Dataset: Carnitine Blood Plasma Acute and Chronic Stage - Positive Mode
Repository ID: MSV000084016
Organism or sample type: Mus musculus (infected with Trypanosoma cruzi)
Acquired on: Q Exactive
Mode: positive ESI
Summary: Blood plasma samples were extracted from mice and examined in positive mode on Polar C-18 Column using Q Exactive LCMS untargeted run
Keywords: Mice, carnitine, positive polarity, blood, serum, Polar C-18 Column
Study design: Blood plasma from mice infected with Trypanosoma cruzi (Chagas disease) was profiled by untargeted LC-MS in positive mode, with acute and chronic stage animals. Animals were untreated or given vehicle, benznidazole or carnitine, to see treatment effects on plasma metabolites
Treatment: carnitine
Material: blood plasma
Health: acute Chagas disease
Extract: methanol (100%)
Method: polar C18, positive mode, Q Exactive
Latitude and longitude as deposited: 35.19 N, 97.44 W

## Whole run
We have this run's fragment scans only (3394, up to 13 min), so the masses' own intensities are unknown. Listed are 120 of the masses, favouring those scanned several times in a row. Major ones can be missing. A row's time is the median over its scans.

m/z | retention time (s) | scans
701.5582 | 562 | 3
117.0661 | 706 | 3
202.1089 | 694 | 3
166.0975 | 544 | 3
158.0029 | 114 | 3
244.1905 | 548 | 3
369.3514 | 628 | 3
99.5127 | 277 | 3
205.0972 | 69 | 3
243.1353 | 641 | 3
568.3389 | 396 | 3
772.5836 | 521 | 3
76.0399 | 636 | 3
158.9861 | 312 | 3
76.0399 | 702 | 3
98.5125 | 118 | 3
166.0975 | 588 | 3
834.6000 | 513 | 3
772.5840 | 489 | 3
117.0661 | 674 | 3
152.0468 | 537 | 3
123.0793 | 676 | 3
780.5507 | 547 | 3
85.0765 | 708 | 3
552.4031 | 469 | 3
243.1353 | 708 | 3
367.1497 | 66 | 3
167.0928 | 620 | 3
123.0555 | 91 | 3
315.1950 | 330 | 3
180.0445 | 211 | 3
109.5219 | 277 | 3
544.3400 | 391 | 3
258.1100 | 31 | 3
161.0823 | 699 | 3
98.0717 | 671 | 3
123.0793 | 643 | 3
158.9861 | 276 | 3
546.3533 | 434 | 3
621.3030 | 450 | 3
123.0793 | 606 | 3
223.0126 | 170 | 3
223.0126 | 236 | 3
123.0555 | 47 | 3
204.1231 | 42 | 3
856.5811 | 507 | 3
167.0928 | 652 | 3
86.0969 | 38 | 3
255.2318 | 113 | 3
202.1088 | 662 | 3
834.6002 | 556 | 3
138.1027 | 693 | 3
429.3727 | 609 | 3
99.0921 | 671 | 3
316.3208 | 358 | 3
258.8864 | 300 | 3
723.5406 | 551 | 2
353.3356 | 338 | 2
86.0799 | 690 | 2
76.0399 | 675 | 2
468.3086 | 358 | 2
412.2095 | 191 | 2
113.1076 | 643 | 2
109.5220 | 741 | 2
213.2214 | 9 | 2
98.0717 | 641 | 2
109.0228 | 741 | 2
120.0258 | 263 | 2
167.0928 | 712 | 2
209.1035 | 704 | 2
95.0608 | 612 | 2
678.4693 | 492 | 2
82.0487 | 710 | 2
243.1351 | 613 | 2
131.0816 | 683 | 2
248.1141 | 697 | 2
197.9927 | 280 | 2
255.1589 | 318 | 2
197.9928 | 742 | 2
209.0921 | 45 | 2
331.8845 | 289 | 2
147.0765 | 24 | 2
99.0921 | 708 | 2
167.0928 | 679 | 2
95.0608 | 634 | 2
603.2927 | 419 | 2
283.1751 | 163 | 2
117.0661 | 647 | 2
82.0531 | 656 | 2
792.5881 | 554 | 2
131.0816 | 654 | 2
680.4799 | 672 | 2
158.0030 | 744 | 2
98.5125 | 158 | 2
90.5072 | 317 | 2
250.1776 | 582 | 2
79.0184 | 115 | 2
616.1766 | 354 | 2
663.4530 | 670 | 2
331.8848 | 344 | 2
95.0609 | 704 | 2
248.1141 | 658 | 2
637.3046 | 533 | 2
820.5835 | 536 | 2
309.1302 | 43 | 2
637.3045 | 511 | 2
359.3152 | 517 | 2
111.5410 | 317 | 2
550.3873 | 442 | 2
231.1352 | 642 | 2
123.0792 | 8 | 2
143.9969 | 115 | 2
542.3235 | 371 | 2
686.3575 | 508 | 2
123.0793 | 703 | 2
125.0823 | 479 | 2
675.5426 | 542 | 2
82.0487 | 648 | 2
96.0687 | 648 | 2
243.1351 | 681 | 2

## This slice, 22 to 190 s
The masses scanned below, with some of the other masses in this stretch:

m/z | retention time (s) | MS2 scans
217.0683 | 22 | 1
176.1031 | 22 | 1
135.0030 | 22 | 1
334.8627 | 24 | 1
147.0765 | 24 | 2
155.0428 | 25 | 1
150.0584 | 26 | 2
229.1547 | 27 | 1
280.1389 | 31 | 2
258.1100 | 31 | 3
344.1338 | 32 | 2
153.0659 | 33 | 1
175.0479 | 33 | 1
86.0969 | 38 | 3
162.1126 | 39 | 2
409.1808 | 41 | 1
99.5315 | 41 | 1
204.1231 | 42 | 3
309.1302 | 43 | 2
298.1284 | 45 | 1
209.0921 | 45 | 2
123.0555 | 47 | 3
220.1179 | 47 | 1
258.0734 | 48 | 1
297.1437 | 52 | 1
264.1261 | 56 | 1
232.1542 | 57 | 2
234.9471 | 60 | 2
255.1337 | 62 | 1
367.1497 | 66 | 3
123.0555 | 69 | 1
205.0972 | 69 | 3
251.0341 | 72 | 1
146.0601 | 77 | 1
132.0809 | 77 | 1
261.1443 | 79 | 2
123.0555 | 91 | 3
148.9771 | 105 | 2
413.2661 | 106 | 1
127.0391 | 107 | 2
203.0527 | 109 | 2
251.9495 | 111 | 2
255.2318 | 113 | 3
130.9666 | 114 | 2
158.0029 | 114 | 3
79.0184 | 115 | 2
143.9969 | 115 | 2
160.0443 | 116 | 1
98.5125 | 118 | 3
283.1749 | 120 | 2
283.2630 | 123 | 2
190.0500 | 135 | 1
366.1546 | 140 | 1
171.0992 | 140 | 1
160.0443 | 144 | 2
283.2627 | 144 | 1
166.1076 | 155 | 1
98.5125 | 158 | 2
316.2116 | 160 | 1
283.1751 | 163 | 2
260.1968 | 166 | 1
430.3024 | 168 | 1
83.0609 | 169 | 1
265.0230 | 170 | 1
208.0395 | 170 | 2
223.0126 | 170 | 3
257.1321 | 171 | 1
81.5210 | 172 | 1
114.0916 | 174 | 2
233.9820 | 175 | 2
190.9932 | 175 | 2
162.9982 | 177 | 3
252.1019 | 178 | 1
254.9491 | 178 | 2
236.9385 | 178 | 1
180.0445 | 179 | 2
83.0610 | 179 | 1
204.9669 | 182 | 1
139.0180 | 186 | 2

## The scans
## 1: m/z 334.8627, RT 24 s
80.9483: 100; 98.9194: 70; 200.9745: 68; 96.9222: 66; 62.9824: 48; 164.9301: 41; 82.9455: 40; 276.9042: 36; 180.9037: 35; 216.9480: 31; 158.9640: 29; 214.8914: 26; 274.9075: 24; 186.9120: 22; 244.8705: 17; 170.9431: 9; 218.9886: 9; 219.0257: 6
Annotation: Reads as inorganic or metal-containing ion.

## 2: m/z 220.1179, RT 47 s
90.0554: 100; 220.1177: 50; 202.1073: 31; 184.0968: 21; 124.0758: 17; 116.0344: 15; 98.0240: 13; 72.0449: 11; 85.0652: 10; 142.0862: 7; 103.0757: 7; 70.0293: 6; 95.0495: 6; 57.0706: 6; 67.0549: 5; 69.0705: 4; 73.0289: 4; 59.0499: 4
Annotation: Neutral losses: H2O (water) to 202.1073. Level 2: pantothenic acid | C9H17NO5 | [M+H]+ | CC(C)(CO)C(O)C(=O)NCCC(=O)O. Belongs to Organic oxygen compounds > Organooxygen compounds.

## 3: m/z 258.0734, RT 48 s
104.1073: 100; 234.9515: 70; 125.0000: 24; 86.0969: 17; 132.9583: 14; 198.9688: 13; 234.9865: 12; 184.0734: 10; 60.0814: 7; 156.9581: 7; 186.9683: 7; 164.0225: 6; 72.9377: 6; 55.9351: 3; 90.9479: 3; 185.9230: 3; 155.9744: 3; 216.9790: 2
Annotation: Elutes with scan 2, and the two masses fit one molecule, C9H17NO5, as [M+H]+ there and [M+K]+ here. Neutral losses: C2H2O3 to 184.0734. [M+K]+ of C9H17NO5, probably pantothenic acid, CC(C)(CO)C(O)C(=O)NCCC(=O)O. This ion alone may not settle the call.

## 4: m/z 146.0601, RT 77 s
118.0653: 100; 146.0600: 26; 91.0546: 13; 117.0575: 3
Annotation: Fragment formulas: 118.0653 C8H8N+, 91.0546 C7H7+. The ion is C9H8NO+. May be an in-source fragment.

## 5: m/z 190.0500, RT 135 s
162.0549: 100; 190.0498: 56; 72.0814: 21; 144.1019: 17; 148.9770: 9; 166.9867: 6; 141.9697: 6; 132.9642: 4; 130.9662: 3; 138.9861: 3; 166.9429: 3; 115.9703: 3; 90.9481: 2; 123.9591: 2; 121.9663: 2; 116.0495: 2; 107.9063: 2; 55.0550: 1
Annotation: Likely formula C10H7NO3 ([M+H]+, ion C10H8NO3+).

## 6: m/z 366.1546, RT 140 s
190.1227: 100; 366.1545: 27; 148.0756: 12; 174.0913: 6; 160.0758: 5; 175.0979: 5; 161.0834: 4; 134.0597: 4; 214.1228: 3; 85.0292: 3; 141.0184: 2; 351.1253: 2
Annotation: Assigned ions: 190.1227 C12H16NO+, 174.0913 C11H12NO+, 160.0758 C10H10NO+, 148.0756 C9H10NO+. Likely formula C18H23NO7 ([M+H]+, ion C18H24NO7+).

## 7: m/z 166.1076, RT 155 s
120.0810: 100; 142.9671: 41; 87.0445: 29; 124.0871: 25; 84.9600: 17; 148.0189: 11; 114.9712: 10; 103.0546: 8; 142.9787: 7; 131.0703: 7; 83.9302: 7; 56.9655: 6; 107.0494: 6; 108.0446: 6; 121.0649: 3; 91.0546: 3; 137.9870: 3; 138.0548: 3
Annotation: Ion formula probably C6H16NO4+. This spectrum alone may not be enough to confirm it. Some main peaks are unassigned, so the spectrum may be mixed.

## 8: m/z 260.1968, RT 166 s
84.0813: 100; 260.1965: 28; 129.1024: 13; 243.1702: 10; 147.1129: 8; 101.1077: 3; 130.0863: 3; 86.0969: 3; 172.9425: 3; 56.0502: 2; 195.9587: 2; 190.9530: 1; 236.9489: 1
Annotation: Assigned ions: 243.1702 C12H23N2O3+, 147.1129 C6H15N2O2+, 129.1024 C6H13N2O+, 84.0813 C5H10N+. Level 2: H-Lys-Leu-OH | C12H25N3O3 | [M+H]+ | CC(C)CC(NC(=O)C(N)CCCCN)C(=O)O Regioisomers cannot be ruled out by MS2. (Organic acids and derivatives / Carboxylic acids and derivatives)

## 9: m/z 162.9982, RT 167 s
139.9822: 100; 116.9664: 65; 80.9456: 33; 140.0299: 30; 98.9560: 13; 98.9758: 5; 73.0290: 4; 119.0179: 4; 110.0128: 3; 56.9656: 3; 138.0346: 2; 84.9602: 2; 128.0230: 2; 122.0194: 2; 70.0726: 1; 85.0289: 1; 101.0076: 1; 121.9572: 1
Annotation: Reads as inorganic or metal-containing ion. This scan alone may not settle the call.

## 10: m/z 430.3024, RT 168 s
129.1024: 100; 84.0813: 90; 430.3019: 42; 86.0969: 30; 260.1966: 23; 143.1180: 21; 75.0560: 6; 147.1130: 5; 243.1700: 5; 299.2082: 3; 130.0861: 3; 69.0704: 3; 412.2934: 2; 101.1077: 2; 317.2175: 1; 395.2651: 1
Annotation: Assigned ions: 260.1966 C12H26N3O3+, 129.1024 C6H13N2O+, 86.0969 C5H12N+, 84.0813 C5H10N+. Likely formula C20H39N5O5 ([M+H]+, ion C20H40N5O5+).

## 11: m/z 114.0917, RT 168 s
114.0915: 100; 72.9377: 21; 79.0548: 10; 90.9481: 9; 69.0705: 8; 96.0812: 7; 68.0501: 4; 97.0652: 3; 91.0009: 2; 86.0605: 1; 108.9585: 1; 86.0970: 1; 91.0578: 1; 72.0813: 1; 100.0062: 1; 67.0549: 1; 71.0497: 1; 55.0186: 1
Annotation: Neutral losses: H2O to 96.0812, H2O + NH3 to 79.0548, CH3NO to 69.0705, C2H6O to 68.0501. Likely formula C6H11NO ([M+H]+, ion C6H12NO+).
Ranked candidates:
Caprolactam, OC1=NCCCCC1 as [M+H]+, p=0.12
Aminocaproic acid, NCCCCCC(=O)O as [M+H-H2O]+, p=0.04
Leucine, CC(C)CC(N)C(=O)O as [M+H-H2O]+, p=0.04
3-iminohexan-2-one, CCCC(=N)C(C)=O as [M+H]+, p=0.03
none of these, p=0.77

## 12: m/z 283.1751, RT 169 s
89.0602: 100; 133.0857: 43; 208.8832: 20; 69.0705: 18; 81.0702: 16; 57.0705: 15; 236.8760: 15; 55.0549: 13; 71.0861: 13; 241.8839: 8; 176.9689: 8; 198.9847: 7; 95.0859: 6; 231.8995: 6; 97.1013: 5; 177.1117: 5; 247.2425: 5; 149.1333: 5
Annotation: Assigned product ions: 133.0857 C6H13O3+, 89.0602 C4H9O2+. Tentatively Hexaethylene glycol, OCCOCCOCCOCCOCCOCCO (C12H26O7, [M+H]+).
Ranked candidates for C12H26O7 [M+H]+:
Hexaethylene glycol, OCCOCCOCCOCCOCCOCCO, p=0.58
none of these, p=0.42

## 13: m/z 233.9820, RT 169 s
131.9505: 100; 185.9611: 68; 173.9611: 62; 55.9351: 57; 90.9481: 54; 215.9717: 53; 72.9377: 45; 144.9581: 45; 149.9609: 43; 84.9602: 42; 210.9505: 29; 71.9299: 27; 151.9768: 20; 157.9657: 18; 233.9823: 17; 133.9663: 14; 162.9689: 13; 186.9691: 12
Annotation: Reads as inorganic or metal-containing ion.

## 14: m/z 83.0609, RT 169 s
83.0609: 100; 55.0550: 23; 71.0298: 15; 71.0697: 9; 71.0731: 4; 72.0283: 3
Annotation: Likely formula C4H6N2 ([M+H]+, ion C4H7N2+).

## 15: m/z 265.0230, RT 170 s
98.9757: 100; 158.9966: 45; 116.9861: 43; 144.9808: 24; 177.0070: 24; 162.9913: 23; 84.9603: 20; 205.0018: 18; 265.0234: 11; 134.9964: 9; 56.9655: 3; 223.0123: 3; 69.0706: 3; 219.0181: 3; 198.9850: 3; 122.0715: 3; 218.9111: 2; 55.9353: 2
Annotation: Reads as calcium adduct ion (CaC7H13O8+).

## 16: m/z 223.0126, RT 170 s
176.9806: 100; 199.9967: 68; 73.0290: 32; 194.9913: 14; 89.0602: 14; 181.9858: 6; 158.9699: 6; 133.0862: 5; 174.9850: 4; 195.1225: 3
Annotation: Fragments with one fitting formula: 73.0290 C3H5O2+. Formula: undetermined. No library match.

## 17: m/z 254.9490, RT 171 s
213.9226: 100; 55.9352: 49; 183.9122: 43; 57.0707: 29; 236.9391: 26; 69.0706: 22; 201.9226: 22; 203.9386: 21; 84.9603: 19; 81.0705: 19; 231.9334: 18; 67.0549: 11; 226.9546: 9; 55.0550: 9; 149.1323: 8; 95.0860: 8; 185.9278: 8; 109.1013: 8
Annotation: Reads as iron adduct ion (FeC7H6N3O2Cl+).

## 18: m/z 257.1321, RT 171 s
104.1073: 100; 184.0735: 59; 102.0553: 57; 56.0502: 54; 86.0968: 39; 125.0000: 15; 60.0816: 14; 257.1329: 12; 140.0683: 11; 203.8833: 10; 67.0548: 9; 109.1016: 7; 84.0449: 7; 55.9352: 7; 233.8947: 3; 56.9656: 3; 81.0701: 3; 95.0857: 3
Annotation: Fragments with one fitting formula: 104.1073 C5H14NO+, 102.0553 C4H8NO2+, 86.0968 C5H12N+, 60.0816 C3H10N+, 56.0502 C3H6N+. Formula: undetermined. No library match.

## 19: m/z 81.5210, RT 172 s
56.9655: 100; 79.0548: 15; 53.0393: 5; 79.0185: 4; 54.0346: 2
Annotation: Formula: undetermined. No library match.

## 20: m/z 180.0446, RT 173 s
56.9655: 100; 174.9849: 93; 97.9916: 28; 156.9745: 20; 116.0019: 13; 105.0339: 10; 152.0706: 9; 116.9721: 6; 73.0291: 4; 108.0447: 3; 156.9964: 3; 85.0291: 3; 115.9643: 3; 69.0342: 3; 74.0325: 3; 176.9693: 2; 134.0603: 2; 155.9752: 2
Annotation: Reads as calcium adduct ion (CaC6H10N3O+).

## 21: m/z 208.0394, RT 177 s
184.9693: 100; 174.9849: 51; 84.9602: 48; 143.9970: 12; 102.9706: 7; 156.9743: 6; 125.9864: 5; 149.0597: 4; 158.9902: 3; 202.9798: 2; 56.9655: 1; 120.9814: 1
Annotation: Reads as inorganic or metal-containing ion.

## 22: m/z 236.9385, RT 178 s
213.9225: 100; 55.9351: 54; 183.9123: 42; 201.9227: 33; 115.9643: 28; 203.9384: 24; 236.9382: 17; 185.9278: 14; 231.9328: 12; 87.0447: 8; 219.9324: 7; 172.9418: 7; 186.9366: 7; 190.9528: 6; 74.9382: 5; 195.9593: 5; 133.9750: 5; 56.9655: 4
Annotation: Reads as inorganic or metal-containing ion.

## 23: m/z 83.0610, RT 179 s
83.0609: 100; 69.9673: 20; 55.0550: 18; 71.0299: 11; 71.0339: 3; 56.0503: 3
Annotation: Neutral losses: HCN to 56.0503. Ion formula probably C4H7N2+.

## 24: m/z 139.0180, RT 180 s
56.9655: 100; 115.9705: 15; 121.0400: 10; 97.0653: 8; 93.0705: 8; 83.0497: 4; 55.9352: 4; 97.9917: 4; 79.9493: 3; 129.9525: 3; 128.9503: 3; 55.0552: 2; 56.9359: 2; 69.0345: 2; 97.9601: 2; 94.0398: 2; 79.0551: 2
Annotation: Reads as calcium adduct ion (CaC4H7N2O+). This scan alone may not settle the call.

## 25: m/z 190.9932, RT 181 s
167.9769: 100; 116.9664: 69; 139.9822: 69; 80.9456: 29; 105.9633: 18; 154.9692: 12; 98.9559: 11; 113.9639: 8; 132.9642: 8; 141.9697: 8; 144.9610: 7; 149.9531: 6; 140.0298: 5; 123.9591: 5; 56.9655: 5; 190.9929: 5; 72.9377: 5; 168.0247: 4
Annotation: Reads as inorganic or metal-containing ion.

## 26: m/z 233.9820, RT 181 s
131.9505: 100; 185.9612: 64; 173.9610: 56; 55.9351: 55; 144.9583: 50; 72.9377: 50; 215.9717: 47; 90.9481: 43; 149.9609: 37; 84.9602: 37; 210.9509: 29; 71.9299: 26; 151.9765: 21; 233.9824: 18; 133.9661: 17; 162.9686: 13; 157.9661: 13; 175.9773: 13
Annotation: Reads as inorganic or metal-containing ion.

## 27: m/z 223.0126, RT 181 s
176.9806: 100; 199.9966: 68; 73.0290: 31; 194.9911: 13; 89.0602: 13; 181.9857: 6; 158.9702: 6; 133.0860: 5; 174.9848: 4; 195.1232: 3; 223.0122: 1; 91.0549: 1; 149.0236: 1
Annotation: Reads as metal adduct ion.

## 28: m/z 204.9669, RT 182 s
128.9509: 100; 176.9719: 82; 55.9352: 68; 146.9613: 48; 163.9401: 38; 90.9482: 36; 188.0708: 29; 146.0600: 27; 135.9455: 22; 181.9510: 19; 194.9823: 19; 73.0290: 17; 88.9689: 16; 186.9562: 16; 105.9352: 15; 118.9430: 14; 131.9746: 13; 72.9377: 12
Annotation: Reads as inorganic or metal-containing ion.

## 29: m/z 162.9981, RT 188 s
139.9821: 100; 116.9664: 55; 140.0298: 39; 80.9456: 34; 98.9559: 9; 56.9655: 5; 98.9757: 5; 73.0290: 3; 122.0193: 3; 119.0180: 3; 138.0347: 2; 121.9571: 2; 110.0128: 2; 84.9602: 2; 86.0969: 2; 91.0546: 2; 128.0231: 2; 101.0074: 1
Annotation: Reads as inorganic or metal-containing ion. This scan alone may not settle the call.

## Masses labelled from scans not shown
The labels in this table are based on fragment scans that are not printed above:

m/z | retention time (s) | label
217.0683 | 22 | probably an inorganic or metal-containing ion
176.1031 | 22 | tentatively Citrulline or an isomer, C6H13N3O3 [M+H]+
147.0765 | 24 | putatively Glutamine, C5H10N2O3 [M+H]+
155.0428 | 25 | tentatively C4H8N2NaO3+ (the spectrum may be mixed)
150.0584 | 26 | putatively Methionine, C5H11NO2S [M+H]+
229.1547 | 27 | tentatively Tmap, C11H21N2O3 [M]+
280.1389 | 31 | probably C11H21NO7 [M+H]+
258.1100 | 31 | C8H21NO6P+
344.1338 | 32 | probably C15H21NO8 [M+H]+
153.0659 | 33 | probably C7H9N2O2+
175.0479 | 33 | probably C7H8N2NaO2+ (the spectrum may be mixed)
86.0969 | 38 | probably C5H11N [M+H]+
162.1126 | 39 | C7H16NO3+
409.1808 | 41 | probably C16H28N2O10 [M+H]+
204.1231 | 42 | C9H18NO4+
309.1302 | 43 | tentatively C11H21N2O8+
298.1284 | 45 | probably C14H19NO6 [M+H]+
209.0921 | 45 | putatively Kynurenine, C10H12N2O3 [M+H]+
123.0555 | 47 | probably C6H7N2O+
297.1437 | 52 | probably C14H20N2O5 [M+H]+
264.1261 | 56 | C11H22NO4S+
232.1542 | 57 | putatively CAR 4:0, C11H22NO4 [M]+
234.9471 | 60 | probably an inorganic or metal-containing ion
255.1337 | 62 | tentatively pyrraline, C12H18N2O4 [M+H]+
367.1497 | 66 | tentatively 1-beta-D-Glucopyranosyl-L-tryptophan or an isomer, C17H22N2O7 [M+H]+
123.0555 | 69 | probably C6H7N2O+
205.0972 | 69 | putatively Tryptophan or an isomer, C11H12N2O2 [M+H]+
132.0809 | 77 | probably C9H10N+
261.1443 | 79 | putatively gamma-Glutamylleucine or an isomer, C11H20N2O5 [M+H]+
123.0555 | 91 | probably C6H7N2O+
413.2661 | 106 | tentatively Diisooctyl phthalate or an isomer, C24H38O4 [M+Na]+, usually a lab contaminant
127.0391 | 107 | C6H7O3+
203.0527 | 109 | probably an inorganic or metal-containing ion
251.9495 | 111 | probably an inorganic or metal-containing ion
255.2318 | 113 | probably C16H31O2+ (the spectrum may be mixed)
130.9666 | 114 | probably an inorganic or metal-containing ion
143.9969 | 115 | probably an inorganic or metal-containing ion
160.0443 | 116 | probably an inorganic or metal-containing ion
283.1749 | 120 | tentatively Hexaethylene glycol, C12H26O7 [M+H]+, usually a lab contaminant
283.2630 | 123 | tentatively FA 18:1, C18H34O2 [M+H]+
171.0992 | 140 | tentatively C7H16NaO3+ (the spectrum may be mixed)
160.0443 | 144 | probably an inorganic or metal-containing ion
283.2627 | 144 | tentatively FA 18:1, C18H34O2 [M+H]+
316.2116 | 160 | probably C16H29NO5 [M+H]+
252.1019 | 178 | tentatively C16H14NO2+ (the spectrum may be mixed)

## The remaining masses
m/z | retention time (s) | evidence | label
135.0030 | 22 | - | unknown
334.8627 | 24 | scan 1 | probably an inorganic or metal-containing ion
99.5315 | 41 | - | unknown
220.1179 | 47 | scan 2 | putatively pantothenic acid, C9H17NO5 [M+H]+
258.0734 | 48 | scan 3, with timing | probably [M+K]+ of the molecule that gives 220.1179 (putatively pantothenic acid)
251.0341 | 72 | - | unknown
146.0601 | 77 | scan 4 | C9H8NO+
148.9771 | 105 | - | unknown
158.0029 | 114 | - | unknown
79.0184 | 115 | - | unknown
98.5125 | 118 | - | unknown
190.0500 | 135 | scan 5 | probably C10H7NO3 [M+H]+
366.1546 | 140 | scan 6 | probably C18H23NO7 [M+H]+
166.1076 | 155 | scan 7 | tentatively C6H16NO4+ (the spectrum may be mixed)
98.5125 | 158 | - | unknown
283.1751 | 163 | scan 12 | tentatively Hexaethylene glycol, C12H26O7 [M+H]+, usually a lab contaminant
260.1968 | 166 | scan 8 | putatively H-Lys-Leu-OH or an isomer, C12H25N3O3 [M+H]+
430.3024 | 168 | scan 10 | probably C20H39N5O5 [M+H]+
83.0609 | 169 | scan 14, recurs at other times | probably C4H6N2 [M+H]+ (perhaps background, or a peak's tail)
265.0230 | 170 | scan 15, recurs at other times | probably a calcium adduct ion (perhaps background, or a peak's tail)
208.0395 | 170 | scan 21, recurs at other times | probably an inorganic or metal-containing ion (perhaps background, or a peak's tail)
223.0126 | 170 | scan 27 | probably a metal adduct ion
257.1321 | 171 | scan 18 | unknown
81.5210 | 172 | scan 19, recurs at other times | unknown (perhaps background, or a peak's tail)
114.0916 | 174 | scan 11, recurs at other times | probably C6H11NO [M+H]+ (perhaps background, or a peak's tail)
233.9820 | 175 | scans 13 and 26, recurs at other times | probably an inorganic or metal-containing ion (perhaps background, or a peak's tail)
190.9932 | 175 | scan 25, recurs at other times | probably an inorganic or metal-containing ion (perhaps background, or a peak's tail)
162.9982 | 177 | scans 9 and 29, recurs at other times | probably an inorganic or metal-containing ion (perhaps background, or a peak's tail)
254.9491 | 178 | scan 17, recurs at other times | probably an iron adduct ion (perhaps background, or a peak's tail)
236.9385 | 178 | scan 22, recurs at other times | probably an inorganic or metal-containing ion (perhaps background, or a peak's tail)
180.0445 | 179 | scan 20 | probably a calcium adduct ion
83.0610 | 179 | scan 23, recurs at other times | tentatively C4H7N2+ (perhaps background, or a peak's tail)
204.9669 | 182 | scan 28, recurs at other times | probably an inorganic or metal-containing ion (perhaps background, or a peak's tail)
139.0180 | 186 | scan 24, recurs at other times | probably a calcium adduct ion (perhaps background, or a peak's tail)

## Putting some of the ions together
- At 47 s, 2 masses probably come from one molecule, putatively pantothenic acid (C9H17NO5): 220.1179 [M+H]+ and 258.0734 [M+K]+.